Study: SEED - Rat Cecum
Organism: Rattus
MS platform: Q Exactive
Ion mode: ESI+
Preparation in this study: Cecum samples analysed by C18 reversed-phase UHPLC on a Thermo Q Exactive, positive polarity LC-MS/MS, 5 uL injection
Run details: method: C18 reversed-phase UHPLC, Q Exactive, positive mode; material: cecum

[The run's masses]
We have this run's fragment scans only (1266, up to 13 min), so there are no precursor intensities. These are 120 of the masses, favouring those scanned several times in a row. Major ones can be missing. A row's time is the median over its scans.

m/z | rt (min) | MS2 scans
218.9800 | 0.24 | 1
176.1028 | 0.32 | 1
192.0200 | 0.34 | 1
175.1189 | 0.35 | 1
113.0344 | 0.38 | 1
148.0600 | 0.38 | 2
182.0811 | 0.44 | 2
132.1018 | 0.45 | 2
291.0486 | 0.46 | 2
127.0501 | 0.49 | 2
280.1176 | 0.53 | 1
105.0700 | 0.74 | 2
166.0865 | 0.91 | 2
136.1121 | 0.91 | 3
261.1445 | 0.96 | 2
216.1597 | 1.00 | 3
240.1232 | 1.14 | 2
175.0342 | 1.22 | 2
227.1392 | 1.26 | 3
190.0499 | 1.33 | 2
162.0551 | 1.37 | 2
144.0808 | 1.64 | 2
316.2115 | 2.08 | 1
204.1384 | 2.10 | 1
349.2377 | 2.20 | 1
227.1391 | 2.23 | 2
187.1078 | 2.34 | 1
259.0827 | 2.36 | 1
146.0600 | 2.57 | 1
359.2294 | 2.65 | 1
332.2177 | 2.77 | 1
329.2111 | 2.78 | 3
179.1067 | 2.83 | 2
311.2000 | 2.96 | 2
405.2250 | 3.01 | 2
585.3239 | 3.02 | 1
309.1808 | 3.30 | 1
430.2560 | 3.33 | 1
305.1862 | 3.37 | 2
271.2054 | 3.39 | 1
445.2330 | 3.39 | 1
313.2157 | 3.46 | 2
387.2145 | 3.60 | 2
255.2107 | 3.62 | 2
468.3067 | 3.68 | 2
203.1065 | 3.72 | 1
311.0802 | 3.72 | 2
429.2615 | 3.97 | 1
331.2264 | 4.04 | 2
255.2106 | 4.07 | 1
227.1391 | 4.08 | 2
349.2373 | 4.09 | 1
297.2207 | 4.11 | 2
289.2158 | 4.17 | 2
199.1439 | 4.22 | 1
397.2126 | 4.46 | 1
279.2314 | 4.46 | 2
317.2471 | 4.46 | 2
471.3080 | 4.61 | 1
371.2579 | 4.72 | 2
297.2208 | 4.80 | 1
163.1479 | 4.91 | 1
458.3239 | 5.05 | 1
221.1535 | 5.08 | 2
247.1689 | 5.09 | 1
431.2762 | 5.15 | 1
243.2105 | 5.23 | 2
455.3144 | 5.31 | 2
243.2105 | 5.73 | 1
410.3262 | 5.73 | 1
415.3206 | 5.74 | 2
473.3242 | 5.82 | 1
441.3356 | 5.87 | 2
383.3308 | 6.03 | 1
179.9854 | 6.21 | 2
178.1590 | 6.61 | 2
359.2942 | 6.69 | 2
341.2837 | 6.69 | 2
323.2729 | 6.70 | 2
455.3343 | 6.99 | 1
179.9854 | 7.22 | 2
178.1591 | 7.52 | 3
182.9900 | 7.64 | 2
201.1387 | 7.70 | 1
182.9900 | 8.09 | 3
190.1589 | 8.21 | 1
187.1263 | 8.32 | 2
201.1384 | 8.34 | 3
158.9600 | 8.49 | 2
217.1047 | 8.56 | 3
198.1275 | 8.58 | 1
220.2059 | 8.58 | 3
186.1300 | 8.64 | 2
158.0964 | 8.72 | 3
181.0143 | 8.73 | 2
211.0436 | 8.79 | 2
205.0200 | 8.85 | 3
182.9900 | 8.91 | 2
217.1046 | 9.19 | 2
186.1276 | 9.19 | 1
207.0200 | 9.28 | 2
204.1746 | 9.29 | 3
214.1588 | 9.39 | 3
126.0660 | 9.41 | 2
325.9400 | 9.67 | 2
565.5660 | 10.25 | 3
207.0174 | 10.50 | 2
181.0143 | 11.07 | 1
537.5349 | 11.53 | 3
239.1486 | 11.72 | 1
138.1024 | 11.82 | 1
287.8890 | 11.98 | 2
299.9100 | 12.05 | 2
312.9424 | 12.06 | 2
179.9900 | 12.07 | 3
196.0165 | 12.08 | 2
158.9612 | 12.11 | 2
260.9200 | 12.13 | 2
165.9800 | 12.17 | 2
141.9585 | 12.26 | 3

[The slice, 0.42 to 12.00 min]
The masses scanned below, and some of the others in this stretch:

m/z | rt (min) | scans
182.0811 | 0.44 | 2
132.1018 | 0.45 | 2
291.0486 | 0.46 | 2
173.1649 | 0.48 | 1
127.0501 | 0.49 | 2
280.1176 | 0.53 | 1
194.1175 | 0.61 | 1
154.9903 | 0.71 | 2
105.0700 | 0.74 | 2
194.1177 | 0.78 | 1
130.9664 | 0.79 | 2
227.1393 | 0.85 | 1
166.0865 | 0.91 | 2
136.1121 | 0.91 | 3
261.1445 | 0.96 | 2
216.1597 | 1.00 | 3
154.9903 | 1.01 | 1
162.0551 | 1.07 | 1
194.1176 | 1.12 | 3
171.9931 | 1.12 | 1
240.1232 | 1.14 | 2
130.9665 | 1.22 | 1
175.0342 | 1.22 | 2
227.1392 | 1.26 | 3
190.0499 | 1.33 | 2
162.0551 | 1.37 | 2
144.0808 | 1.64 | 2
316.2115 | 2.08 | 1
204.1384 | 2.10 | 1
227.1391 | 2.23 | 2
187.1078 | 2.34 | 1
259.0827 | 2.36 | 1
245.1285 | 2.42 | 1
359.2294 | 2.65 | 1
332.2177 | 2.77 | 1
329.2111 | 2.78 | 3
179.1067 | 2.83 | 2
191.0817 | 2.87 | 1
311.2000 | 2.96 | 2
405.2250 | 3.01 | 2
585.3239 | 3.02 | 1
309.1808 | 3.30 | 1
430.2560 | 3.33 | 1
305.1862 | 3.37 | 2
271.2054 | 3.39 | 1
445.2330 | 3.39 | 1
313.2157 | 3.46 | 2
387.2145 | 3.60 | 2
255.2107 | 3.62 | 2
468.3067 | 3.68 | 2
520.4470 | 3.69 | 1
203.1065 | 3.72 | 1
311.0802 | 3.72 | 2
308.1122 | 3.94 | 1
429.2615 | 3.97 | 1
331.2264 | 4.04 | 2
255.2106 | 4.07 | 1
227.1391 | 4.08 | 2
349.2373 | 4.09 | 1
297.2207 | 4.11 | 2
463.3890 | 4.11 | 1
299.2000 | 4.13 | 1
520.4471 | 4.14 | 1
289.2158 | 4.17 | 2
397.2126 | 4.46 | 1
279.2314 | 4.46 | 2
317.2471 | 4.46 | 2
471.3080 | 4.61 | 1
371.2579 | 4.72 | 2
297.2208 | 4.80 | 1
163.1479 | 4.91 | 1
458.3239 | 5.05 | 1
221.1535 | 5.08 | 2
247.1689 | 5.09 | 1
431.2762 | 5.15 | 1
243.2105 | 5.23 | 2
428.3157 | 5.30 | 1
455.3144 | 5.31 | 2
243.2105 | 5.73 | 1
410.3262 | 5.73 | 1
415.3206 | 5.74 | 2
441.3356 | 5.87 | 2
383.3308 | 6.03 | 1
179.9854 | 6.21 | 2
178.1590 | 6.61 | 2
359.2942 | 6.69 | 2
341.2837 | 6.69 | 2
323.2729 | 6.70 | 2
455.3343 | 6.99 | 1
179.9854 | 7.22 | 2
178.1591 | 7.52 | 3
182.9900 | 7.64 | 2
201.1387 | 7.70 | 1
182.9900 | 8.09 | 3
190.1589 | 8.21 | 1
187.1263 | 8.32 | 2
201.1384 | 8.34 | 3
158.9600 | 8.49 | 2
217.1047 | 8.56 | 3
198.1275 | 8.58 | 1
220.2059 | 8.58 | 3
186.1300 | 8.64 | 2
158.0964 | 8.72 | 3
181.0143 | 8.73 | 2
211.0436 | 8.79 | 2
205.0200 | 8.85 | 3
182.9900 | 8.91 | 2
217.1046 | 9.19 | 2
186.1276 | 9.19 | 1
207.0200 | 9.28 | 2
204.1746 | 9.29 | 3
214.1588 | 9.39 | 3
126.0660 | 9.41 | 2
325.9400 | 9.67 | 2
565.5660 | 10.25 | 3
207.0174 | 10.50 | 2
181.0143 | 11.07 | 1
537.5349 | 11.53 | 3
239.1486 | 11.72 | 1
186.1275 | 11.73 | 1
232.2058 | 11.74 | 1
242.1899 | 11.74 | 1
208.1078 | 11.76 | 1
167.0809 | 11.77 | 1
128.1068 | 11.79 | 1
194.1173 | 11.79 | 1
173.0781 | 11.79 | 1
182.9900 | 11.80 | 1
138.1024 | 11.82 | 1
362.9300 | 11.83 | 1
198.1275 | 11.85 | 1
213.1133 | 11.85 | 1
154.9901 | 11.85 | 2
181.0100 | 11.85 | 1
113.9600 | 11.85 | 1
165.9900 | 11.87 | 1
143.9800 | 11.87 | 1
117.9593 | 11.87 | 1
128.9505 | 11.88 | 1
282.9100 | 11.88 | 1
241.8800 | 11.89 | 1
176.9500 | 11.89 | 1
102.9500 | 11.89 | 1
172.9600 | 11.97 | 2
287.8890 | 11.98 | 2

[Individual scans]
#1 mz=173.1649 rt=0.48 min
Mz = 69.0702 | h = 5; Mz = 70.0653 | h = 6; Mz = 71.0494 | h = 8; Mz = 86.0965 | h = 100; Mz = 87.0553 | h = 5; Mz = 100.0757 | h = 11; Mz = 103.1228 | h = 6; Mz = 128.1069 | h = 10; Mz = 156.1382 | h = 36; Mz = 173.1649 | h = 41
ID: Assigned product ions: 156.1382 C9H18NO+, 100.0757 C5H10NO+, 86.0965 C5H12N+. Likely formula C9H20N2O ([M+H]+, ion C9H21N2O+). Estimated probability 0.97. Class: Carboximidic acids and derivatives.
Possible structures for C9H20N2O [M+H]+ (probability): 11% N-(5-aminopentyl)butanamide, CCCC(=O)NCCCCCN (in silico); 5% N-(5-aminopentyl)-2-methylpropanamide, CC(C)C(=O)NCCCCCN; 84% none of these

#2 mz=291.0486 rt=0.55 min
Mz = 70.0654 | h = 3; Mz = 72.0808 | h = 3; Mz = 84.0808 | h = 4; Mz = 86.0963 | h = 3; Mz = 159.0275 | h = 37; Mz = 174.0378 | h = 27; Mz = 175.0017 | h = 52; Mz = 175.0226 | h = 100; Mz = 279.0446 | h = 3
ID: [M+K]+ of C10H12N4O4; best candidate, uncertain: Deoxyinosine, O=c1[nH]cnc2c1ncn2C1CC(O)C(CO)O1. Estimated probability 0.58.
Possible structures for C10H12N4O4 [M+K]+ (probability): 58% Deoxyinosine, O=c1[nH]cnc2c1ncn2C1CC(O)C(CO)O1; 42% none of these

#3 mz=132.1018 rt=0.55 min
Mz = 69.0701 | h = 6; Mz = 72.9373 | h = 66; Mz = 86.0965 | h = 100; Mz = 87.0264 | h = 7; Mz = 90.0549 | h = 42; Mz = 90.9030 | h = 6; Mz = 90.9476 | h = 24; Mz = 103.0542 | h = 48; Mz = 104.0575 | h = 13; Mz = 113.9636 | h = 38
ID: Precursor loses C3H6 to 90.0549, CH2O2 to 86.0965. Fragment formulas: 90.0549 C3H8NO2+, 86.0965 C5H12N+. Ion formula C6H14NO2+; adduct and structure open. Possibly formed in the source. Some main peaks are unassigned, so the spectrum may be mixed.

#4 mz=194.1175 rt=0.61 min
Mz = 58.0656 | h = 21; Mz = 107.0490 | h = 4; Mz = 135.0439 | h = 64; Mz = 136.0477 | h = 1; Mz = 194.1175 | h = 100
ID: Precursor loses C3H9N to 135.0439. Fragment formulas: 135.0439 C8H7O2+, 107.0490 C7H7O+, 58.0656 C3H8N+. [M]+ of C11H16NO2; best candidate, uncertain: (4-carboxyphenyl)methyl-trimethylazanium, C[N+](C)(C)Cc1ccc(C(=O)O)cc1. Estimated probability 0.58.
Possible structures for C11H16NO2 [M]+ (probability): 58% (4-carboxyphenyl)methyl-trimethylazanium, C[N+](C)(C)Cc1ccc(C(=O)O)cc1; 6% (3-carboxyphenyl)methyl-trimethylazanium, C[N+](C)(C)Cc1cccc(C(=O)O)c1; 36% none of these

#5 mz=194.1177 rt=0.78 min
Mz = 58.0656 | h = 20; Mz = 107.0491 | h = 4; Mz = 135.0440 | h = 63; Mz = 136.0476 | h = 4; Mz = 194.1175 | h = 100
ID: Precursor loses C3H9N to 135.0440. Fragment formulas: 135.0440 C8H7O2+, 107.0491 C7H7O+, 58.0656 C3H8N+. [M]+ of C11H16NO2; best candidate, uncertain: (4-carboxyphenyl)methyl-trimethylazanium, C[N+](C)(C)Cc1ccc(C(=O)O)cc1. Estimated probability 0.58.
Possible structures for C11H16NO2 [M]+ (probability): 58% (4-carboxyphenyl)methyl-trimethylazanium, C[N+](C)(C)Cc1ccc(C(=O)O)cc1; 6% (3-carboxyphenyl)methyl-trimethylazanium, C[N+](C)(C)Cc1cccc(C(=O)O)c1; 36% none of these

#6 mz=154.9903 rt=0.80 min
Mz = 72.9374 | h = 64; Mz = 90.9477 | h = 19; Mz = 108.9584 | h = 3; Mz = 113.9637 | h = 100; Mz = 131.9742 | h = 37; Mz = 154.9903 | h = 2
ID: Likely inorganic or metal-containing ion. Estimated probability 0.80.

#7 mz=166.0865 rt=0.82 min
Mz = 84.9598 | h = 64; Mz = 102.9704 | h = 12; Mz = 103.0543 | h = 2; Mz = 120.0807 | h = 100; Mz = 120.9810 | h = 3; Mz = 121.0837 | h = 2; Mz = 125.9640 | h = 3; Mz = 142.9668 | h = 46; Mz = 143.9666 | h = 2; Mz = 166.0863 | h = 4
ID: Precursor loses CH2O2 to 120.0807. Ion formula C9H12NO2+; adduct and structure open. Possibly formed in the source. Some main peaks are unassigned, so the spectrum may be mixed.

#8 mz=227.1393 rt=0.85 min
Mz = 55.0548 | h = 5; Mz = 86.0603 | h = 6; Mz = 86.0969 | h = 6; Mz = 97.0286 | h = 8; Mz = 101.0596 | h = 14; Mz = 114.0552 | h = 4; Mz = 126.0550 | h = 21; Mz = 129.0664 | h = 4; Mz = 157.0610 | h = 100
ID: Peaks explained: 157.0610 C6H9N2O3+, 126.0550 C6H8NO2+. [M+H]+ of C11H18N2O3; best candidate, uncertain: pentobarbital, CCCC(C)C1(CC)C(=O)NC(=O)NC1=O. Estimated probability 0.62.
Possible structures for C11H18N2O3 [M+H]+ (probability): 62% pentobarbital, CCCC(C)C1(CC)C(=O)NC(=O)NC1=O; 14% Amobarbital, CCC1(CCC(C)C)C(=O)N=C(O)NC1=O; 8% 5-ethyl-5-pentan-3-yl-1,3-diazinane-2,4,6-trione, CCC(CC)C1(CC)C(=O)NC(=O)NC1=O; 16% none of these

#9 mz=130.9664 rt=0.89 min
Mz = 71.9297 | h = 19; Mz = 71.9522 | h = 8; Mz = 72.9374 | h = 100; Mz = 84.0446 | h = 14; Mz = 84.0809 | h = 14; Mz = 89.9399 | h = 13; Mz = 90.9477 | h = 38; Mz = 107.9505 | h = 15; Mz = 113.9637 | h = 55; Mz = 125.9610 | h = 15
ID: Likely inorganic or metal-containing ion. Estimated probability 0.80.

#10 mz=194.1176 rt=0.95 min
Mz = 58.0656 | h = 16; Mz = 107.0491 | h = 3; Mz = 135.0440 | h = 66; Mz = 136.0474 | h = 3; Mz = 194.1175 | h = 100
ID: Precursor loses C3H9N to 135.0440. [M]+ of C11H16NO2; best candidate, uncertain: (4-carboxyphenyl)methyl-trimethylazanium, C[N+](C)(C)Cc1ccc(C(=O)O)cc1. Estimated probability 0.58.
Possible structures for C11H16NO2 [M]+ (probability): 58% (4-carboxyphenyl)methyl-trimethylazanium, C[N+](C)(C)Cc1ccc(C(=O)O)cc1; 6% (3-carboxyphenyl)methyl-trimethylazanium, C[N+](C)(C)Cc1cccc(C(=O)O)c1; 36% none of these

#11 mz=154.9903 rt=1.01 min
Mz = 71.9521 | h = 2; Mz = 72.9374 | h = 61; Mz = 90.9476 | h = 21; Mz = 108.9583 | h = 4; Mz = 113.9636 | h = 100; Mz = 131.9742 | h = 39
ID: Likely inorganic or metal-containing ion. Estimated probability 0.80.

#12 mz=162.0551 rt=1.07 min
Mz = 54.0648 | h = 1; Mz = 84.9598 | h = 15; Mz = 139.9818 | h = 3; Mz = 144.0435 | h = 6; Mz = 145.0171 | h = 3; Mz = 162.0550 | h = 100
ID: Precursor loses H2O to 144.0435. Best ion formula, uncertain: C9H8NO2+. This scan alone may not settle the call.

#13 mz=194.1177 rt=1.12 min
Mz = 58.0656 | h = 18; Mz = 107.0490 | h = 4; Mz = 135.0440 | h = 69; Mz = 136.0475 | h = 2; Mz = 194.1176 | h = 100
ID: Precursor loses C3H9N to 135.0440. Assigned ions: 135.0440 C8H7O2+, 58.0656 C3H8N+. [M]+ of C11H16NO2; best candidate, uncertain: (4-carboxyphenyl)methyl-trimethylazanium, C[N+](C)(C)Cc1ccc(C(=O)O)cc1. Estimated probability 0.58.
Possible structures for C11H16NO2 [M]+ (probability): 58% (4-carboxyphenyl)methyl-trimethylazanium, C[N+](C)(C)Cc1ccc(C(=O)O)cc1; 6% (3-carboxyphenyl)methyl-trimethylazanium, C[N+](C)(C)Cc1cccc(C(=O)O)c1; 36% none of these

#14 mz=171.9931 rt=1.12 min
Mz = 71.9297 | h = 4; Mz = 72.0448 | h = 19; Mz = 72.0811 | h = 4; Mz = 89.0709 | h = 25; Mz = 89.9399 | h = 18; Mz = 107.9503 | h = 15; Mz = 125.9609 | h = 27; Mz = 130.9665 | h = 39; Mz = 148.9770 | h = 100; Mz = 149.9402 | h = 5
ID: Likely inorganic or metal-containing ion. Estimated probability 0.80.

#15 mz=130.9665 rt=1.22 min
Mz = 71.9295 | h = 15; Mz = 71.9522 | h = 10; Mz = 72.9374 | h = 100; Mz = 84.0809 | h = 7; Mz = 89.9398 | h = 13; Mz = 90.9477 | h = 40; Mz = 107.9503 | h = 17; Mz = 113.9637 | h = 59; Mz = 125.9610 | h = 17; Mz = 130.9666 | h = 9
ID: Likely inorganic or metal-containing ion. Estimated probability 0.80.

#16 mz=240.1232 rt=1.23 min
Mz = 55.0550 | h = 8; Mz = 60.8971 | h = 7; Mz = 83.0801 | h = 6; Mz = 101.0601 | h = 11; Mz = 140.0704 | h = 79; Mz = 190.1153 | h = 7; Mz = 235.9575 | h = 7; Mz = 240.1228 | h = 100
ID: Best ion formula, uncertain: C12H18NO4+. Estimated probability 0.64.

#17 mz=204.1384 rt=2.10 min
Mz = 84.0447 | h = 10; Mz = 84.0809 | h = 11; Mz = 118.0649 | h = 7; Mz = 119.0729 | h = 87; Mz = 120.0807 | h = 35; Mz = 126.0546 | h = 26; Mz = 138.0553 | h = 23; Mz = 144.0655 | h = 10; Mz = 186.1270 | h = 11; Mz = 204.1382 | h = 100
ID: Ion formula C13H18NO+; adduct and structure open. Estimated probability 0.93.

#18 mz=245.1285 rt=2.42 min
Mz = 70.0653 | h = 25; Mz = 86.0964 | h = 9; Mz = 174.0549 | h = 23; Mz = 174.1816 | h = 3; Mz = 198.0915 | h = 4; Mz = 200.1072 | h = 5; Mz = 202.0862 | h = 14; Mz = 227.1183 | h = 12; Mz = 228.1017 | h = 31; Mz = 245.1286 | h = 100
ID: Fragment formulas: 228.1017 C14H14NO2+, 227.1183 C14H15N2O+, 202.0862 C12H12NO2+, 174.0549 C10H8NO2+, 86.0964 C5H12N+, 70.0653 C4H8N+. Ion formula C14H17N2O2+; adduct and structure open. Estimated probability 1.00.

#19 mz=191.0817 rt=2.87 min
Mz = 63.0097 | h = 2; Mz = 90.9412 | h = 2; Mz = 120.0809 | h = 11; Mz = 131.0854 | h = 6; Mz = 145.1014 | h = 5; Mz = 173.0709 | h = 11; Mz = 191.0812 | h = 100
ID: Ion formula C10H11N2O2+; adduct and structure open. Estimated probability 0.99.
Possible structures for C10H10N2O2 [M+H]+ (probability): 13% Procodazole, O=C(O)CCc1nc2ccccc2[nH]1; 4% 5-benzylhydantoin, O=C1NC(=O)C(Cc2ccccc2)N1; 83% none of these

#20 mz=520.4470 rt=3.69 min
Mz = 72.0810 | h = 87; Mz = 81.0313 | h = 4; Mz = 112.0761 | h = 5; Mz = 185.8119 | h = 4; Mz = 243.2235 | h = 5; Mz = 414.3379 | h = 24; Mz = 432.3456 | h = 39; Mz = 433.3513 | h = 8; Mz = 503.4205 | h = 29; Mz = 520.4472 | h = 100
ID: Likely formula C31H57N3O3 ([M+H]+, ion C31H58N3O3+). Estimated probability 0.98.
Possible structures for C31H57N3O3 [M+H]+ (probability): 13% CC(CCC(=O)NCCCNCCCCN)C1CCC2C3CC(O)C4CC(O)CCC4(C)C3CCC12C (in silico); 6% CC(CCC(=O)NCCCCNCCCN)C1CCC2C3CCC4CC(O)CCC4(C)C3CC(O)C12C (in silico); 3% CC(CCC(=O)NCCCNCCCCN)C1CCC2C3C(O)CC4CC(O)CCC4(C)C3CCC12C (in silico); 78% none of these

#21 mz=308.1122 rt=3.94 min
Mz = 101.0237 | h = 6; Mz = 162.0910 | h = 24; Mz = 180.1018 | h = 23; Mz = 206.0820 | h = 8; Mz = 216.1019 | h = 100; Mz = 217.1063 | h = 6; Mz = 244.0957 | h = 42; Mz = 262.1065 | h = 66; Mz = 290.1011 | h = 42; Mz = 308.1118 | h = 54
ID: Likely formula C15H17NO6 ([M+H]+, ion C15H18NO6+). Estimated probability 0.86.

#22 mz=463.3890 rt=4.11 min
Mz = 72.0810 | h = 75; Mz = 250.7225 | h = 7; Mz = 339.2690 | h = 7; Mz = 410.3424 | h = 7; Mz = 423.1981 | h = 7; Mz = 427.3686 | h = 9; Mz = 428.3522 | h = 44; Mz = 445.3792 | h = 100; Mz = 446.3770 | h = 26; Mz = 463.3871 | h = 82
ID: Likely formula C28H50N2O3 ([M+H]+, ion C28H51N2O3+). Estimated probability 0.95. Class: Steroids and steroid derivatives.
Possible structures for C28H50N2O3 [M+H]+ (probability): 10% CC(CCC(=O)NCCCCN)C1CCC2C3CC(O)C4CC(O)CCC4(C)C3CCC12C (in silico); 90% none of these

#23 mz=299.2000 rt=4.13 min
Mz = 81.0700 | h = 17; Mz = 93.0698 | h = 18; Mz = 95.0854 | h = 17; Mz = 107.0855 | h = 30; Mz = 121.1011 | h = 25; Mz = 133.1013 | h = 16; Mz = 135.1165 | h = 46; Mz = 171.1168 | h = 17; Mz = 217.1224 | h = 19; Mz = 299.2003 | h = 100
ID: Ion formula C20H27O2+; adduct and structure open. Estimated probability 0.97.

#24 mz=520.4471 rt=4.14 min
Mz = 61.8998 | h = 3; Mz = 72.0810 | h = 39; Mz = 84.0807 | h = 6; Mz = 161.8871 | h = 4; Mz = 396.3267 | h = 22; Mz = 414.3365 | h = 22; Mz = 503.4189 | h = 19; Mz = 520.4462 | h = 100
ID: Peaks explained: 503.4189 C31H55N2O3+, 84.0807 C5H10N+, 72.0810 C4H10N+. Likely formula C31H57N3O3 ([M+H]+, ion C31H58N3O3+). Estimated probability 0.98. Class: Steroids and steroid derivatives.
Possible structures for C31H57N3O3 [M+H]+ (probability): 7% CC(CCC(=O)NCCCNCCCCN)C1CCC2C3CC(O)C4CC(O)CCC4(C)C3CCC12C (in silico); 5% CC(CCC(=O)NCCCCNCCCN)C1CCC2C3CCC4CC(O)CCC4(C)C3CC(O)C12C (in silico); 88% none of these

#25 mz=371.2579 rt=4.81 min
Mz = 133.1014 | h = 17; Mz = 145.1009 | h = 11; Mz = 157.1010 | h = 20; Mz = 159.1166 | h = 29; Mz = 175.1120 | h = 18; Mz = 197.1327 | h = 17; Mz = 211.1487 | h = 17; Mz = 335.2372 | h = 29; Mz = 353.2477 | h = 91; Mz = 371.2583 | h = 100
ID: Level 3: related to the [M+H-H2O]+ ion of Deoxycholic acid, CC(CCC(=O)O)C1CCC2C3CCC4CC(O)CCC4(C)C3CC(O)C12C, with -H4 (-4.0313 Da). That gives C24H35O3+. The link is tentative.

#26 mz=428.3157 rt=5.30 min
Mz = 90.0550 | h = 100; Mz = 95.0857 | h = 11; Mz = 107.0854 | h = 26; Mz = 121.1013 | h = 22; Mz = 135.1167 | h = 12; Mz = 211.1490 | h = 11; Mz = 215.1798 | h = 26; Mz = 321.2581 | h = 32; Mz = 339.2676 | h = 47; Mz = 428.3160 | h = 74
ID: Ion formula C27H42NO3+; adduct and structure open. Estimated probability 1.00.

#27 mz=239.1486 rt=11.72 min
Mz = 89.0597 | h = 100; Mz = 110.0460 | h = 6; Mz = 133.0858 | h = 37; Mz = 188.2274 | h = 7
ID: Assigned product ions: 133.0858 C6H13O3+, 89.0597 C4H9O2+. [M+H]+ of C10H22O6; best candidate, uncertain: pentaethylene glycol, OCCOCCOCCOCCOCCO. Estimated probability 0.65.
Possible structures for C10H22O6 [M+H]+ (probability): 65% pentaethylene glycol, OCCOCCOCCOCCOCCO; 35% none of these

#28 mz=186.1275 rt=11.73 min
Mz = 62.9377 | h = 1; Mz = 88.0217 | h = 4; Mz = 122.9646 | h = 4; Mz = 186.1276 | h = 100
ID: Likely inorganic or metal-containing ion. This scan alone may not settle the call. Estimated probability 0.78.

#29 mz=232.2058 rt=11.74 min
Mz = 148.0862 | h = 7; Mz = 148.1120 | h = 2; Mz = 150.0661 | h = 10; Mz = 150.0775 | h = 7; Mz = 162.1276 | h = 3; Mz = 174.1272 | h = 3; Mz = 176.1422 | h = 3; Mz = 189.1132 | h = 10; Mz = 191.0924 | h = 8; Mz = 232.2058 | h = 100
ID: Precursor loses C4H8 to 176.1422. Ion formula C16H26N+; adduct and structure open. This scan alone may not settle the call.

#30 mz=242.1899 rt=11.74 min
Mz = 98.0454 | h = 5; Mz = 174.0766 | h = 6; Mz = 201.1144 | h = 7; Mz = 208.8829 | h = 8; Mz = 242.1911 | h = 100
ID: Best ion formula, uncertain: C17H24N+.

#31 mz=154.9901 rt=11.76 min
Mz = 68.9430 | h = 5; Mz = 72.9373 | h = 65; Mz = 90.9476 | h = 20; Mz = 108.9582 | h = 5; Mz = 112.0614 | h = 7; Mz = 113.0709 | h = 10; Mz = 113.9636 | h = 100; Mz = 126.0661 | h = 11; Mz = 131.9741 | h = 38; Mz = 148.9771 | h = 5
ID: Reads as iron adduct ion (FeC4H7N2O+). Estimated probability 0.94.

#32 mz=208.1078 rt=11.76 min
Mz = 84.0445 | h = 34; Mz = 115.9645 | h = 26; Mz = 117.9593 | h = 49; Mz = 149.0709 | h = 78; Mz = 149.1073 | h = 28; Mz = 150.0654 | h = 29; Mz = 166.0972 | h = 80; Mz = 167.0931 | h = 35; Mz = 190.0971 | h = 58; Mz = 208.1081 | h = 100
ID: Precursor loses H2O to 190.0971, C2H2O to 166.0972. Assigned ions: 190.0971 C10H12N3O+, 166.0972 C8H12N3O+, 149.0709 C8H9N2O+. Best ion formula, uncertain: C10H14N3O2+. Estimated probability 0.52.
Possible structures for C10H13N3O2 [M+H]+ (probability): 10% N-(3-acetamido-5-aminophenyl)acetamide, CC(=O)Nc1cc(N)cc(NC(C)=O)c1; 5% N-(3-acetamido-4-aminophenyl)acetamide, CC(=O)Nc1ccc(N)c(NC(C)=O)c1; 3% N-(4-acetamido-3-aminophenyl)acetamide, CC(=O)Nc1ccc(NC(C)=O)c(N)c1; 82% none of these

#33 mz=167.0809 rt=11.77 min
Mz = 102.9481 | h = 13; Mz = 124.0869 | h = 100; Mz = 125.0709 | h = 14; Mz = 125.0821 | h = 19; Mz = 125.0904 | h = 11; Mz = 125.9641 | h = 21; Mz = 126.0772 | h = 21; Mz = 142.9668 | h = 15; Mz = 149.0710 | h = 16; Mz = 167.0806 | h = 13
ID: Precursor loses H2O to 149.0710, C2H2O to 125.0709. By mass alone: 125.0821 C5H9N4+, 125.0709 C6H9N2O+.

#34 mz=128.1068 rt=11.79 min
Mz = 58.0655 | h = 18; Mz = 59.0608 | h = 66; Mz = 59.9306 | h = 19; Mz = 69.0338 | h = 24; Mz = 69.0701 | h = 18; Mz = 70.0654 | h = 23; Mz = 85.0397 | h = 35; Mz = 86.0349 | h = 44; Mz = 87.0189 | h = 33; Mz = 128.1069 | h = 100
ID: Precursor loses C3H9N to 69.0338. Likely formula C7H13NO ([M+H]+, ion C7H14NO+).

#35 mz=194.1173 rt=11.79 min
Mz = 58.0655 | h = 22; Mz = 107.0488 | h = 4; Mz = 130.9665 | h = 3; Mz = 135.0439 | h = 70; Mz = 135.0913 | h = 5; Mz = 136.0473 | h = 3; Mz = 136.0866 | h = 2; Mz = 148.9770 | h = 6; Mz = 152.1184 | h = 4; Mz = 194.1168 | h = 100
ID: Precursor loses C3H9N to 135.0439. Likely formula C11H15NO2 ([M+H]+, ion C11H16NO2+). This scan alone may not settle the call. Estimated probability 0.76.

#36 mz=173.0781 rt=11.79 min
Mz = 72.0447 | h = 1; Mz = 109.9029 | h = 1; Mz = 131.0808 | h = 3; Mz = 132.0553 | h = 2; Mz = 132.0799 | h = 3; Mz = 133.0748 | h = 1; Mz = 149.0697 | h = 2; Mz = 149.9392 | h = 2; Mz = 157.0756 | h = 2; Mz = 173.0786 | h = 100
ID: Likely inorganic or metal-containing ion. This scan alone may not settle the call. Estimated probability 0.78.

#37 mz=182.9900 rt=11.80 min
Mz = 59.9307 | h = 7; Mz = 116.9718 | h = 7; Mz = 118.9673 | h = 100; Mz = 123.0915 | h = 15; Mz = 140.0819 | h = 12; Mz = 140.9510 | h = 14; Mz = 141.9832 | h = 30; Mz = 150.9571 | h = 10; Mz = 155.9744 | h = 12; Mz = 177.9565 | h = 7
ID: Likely inorganic or metal-containing ion. Estimated probability 0.80.

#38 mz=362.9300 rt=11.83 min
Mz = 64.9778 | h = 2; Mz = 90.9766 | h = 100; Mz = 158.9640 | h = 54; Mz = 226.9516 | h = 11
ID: Likely salt cluster ion. Estimated probability 0.97.

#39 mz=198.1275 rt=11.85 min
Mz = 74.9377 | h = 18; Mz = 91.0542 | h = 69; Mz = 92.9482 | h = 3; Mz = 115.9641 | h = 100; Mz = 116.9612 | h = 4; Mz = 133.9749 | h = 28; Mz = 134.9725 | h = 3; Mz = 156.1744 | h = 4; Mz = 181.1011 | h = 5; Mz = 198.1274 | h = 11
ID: Ion formula C14H16N+; adduct and structure open. Some main peaks are unassigned, so the spectrum may be mixed.

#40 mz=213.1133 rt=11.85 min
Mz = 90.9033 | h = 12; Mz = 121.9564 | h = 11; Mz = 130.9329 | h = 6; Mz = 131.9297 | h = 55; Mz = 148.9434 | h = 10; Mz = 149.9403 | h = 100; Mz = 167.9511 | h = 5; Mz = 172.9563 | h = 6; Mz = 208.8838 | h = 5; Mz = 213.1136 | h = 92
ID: Likely inorganic or metal-containing ion. Estimated probability 0.80.

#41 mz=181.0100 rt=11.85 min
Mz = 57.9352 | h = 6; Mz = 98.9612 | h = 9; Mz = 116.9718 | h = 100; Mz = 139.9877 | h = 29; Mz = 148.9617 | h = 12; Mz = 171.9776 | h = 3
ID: Likely inorganic or metal-containing ion. Estimated probability 0.80.

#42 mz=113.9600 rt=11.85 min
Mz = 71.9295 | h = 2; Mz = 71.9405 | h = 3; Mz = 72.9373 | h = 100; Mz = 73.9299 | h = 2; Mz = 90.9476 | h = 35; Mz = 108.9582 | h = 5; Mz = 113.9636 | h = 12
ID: Likely inorganic or metal-containing ion. Estimated probability 0.80.

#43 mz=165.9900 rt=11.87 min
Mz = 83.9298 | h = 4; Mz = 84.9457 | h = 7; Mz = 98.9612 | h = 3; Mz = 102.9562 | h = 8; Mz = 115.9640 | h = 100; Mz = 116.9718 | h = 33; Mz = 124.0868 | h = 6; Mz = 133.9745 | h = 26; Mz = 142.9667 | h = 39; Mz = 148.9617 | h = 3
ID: Likely inorganic or metal-containing ion. Estimated probability 0.80.

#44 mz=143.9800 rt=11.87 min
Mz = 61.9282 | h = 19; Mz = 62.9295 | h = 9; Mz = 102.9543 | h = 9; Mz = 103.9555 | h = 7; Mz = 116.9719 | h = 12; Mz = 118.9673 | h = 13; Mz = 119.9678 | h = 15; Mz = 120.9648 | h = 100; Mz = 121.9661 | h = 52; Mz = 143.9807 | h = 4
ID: Likely inorganic or metal-containing ion. Estimated probability 0.80.

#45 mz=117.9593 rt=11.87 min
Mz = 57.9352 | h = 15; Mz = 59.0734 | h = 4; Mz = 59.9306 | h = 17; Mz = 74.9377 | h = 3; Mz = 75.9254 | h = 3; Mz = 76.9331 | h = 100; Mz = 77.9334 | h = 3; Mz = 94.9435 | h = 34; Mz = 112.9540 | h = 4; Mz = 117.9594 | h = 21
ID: Likely inorganic or metal-containing ion. Estimated probability 0.80.

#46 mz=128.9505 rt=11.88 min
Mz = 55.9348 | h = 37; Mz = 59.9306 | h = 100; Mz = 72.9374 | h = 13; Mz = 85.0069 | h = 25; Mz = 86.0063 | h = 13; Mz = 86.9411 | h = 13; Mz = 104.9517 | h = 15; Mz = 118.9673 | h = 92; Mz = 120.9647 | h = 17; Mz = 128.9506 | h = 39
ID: Likely inorganic or metal-containing ion. Estimated probability 0.80.

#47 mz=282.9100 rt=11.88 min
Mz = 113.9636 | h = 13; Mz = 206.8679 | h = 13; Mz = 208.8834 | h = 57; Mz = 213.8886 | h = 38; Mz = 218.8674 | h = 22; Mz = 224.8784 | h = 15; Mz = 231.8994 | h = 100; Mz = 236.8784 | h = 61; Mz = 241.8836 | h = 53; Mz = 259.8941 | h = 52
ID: Likely inorganic or metal-containing ion. Estimated probability 0.80.

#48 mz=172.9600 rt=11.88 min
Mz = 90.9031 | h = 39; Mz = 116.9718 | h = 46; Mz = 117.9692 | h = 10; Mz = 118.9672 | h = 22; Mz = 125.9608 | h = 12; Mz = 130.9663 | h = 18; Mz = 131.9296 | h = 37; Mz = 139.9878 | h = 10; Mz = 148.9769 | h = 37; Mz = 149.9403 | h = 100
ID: Likely inorganic or metal-containing ion. Estimated probability 0.80.

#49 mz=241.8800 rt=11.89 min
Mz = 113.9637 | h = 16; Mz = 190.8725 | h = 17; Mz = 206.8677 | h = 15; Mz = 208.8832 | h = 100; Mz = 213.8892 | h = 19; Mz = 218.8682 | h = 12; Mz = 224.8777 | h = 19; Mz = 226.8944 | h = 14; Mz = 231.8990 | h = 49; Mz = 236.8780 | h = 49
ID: Likely inorganic or metal-containing ion. Estimated probability 0.80.

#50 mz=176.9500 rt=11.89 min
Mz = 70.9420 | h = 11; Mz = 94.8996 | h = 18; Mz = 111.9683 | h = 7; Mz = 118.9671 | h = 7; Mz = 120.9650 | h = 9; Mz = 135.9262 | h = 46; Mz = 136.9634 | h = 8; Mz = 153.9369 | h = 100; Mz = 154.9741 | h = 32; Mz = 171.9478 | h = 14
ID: Likely inorganic or metal-containing ion. Estimated probability 0.80.

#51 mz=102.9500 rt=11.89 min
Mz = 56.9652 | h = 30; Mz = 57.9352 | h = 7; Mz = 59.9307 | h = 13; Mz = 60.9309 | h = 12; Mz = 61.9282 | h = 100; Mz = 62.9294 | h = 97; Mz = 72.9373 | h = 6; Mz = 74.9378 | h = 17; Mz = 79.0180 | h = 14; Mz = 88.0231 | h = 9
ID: Likely inorganic or metal-containing ion. Estimated probability 0.80.

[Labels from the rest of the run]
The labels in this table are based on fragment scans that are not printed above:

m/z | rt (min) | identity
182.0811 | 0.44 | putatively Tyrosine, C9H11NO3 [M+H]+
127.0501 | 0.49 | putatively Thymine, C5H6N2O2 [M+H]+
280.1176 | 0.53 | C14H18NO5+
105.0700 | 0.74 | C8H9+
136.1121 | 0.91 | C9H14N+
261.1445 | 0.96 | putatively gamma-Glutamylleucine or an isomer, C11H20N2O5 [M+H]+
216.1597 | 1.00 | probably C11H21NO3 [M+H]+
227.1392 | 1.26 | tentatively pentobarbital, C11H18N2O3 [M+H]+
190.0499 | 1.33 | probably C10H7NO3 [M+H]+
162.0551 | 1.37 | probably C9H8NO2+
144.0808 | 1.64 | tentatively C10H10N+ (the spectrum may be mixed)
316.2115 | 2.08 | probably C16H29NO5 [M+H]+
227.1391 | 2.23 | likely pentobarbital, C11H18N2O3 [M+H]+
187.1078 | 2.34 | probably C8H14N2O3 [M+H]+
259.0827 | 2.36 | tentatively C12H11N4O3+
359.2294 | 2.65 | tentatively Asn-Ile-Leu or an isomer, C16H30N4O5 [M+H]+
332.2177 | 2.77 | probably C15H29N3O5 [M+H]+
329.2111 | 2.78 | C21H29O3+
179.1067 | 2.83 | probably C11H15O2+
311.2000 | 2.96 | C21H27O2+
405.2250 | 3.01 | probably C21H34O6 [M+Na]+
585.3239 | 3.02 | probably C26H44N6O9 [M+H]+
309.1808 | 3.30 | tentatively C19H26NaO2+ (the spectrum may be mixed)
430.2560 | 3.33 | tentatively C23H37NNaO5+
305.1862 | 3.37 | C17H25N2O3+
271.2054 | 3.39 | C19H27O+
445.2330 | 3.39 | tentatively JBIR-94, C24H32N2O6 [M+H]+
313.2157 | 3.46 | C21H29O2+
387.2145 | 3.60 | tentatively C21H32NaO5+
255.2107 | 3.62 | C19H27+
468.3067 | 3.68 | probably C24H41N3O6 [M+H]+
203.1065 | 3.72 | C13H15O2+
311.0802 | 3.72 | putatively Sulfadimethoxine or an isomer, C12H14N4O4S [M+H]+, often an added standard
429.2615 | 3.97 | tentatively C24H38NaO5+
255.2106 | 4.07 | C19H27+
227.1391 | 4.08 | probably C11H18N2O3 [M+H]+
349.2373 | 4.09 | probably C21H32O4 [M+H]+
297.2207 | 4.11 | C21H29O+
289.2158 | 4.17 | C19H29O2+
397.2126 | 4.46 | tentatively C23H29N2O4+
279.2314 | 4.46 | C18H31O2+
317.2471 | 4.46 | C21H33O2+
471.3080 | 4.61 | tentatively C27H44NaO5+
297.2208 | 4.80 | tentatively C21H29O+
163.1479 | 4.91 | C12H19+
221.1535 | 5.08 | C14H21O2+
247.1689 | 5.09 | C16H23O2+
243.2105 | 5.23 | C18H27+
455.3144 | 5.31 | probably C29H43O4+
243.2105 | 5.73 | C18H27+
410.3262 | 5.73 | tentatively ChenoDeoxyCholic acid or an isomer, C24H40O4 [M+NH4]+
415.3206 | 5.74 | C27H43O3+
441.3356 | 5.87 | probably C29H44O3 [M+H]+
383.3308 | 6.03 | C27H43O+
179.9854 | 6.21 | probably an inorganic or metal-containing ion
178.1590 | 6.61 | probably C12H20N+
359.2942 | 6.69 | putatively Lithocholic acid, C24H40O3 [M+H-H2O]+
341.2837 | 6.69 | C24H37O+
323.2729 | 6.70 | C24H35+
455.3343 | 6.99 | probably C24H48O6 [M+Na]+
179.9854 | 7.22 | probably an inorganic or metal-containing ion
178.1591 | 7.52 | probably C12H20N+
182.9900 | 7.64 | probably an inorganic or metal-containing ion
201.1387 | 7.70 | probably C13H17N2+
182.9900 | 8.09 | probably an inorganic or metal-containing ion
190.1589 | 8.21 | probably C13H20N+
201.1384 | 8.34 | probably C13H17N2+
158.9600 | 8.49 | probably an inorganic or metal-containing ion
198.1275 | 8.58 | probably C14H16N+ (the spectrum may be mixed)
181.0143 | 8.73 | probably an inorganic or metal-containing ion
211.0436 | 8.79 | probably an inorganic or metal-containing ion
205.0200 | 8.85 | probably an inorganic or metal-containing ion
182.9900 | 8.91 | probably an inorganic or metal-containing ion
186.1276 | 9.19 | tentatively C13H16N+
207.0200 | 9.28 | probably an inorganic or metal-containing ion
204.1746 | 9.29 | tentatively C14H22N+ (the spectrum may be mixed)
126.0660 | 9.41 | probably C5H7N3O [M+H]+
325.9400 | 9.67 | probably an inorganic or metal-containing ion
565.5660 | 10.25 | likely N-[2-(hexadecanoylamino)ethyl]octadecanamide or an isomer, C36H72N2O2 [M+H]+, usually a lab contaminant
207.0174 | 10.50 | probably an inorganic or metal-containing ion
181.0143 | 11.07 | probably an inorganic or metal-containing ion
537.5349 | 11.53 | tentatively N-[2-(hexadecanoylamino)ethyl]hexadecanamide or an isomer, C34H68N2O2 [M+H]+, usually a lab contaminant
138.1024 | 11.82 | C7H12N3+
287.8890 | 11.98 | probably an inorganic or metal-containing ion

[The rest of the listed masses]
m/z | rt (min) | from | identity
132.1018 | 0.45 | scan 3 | probably C6H14NO2+ (the spectrum may be mixed)
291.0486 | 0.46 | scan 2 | tentatively Deoxyinosine, C10H12N4O4 [M+K]+
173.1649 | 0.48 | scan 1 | probably C9H20N2O [M+H]+
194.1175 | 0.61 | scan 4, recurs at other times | tentatively (4-carboxyphenyl)methyl-trimethylazanium, C11H16NO2 [M]+, usually a lab contaminant (perhaps background, or a peak's tail)
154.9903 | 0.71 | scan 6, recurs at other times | probably an inorganic or metal-containing ion (perhaps background, or a peak's tail)
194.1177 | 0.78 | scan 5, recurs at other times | tentatively (4-carboxyphenyl)methyl-trimethylazanium, C11H16NO2 [M]+, usually a lab contaminant (perhaps background, or a peak's tail)
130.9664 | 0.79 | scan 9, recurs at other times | probably an inorganic or metal-containing ion (perhaps background, or a peak's tail)
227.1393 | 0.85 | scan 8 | tentatively pentobarbital, C11H18N2O3 [M+H]+
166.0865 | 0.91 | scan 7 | probably C9H12NO2+ (the spectrum may be mixed)
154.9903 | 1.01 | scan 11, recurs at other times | probably an inorganic or metal-containing ion (perhaps background, or a peak's tail)
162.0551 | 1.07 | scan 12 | tentatively C9H8NO2+
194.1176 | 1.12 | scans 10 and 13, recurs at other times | tentatively (4-carboxyphenyl)methyl-trimethylazanium, C11H16NO2 [M]+, usually a lab contaminant (perhaps background, or a peak's tail)
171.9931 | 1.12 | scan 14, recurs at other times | probably an inorganic or metal-containing ion (perhaps background, or a peak's tail)
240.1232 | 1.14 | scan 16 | tentatively C12H18NO4+
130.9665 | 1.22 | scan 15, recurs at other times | probably an inorganic or metal-containing ion (perhaps background, or a peak's tail)
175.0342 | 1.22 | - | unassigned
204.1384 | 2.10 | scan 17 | C13H18NO+
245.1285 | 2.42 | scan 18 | C14H17N2O2+
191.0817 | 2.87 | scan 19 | C10H11N2O2+
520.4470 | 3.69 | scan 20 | probably C31H57N3O3 [M+H]+
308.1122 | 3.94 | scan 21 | probably C15H17NO6 [M+H]+
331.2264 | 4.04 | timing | probably [M+H-H2O]+ of the molecule that gives 349.2373 (C21H32O4)
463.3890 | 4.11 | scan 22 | probably C28H50N2O3 [M+H]+
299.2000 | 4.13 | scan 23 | C20H27O2+
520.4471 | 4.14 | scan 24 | probably C31H57N3O3 [M+H]+
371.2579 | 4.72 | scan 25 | C24H35O3+
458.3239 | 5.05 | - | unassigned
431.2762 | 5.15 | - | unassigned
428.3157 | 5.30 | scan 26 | C27H42NO3+
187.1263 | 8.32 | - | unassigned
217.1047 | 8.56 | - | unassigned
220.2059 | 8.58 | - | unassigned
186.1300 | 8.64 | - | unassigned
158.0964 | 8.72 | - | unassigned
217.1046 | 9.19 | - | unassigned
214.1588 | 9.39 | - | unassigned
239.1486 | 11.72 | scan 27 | tentatively pentaethylene glycol, C10H22O6 [M+H]+, usually a lab contaminant
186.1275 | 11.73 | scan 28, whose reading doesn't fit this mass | unassigned
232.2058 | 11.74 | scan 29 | probably C16H26N+
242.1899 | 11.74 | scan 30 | tentatively C17H24N+
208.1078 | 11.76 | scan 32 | tentatively C10H14N3O2+
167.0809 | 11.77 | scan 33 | unassigned
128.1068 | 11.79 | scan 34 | probably C7H13NO [M+H]+
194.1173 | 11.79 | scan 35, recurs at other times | probably C11H15NO2 [M+H]+ (perhaps background, or a peak's tail)
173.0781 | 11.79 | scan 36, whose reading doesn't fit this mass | unassigned
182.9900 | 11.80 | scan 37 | probably an inorganic or metal-containing ion
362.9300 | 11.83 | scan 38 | probably a salt cluster ion
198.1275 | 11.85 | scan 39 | probably C14H16N+ (the spectrum may be mixed)
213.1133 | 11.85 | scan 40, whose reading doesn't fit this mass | unassigned
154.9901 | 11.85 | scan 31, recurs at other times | probably an iron adduct ion (perhaps background, or a peak's tail)
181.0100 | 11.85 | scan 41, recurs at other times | probably an inorganic or metal-containing ion (perhaps background, or a peak's tail)
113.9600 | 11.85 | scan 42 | probably an inorganic or metal-containing ion
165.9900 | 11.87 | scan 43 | probably an inorganic or metal-containing ion
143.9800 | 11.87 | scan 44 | probably an inorganic or metal-containing ion
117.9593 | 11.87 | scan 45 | probably an inorganic or metal-containing ion
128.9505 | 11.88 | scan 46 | probably an inorganic or metal-containing ion
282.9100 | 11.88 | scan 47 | probably an inorganic or metal-containing ion
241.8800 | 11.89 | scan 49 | probably an inorganic or metal-containing ion
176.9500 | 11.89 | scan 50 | probably an inorganic or metal-containing ion
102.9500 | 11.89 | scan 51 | probably an inorganic or metal-containing ion
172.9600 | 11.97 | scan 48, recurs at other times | probably an inorganic or metal-containing ion (perhaps background, or a peak's tail)

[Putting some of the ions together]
- At 4.09 min, 2 masses probably come from one molecule, C21H32O4: 349.2373 [M+H]+ and 331.2264 [M+H-H2O]+.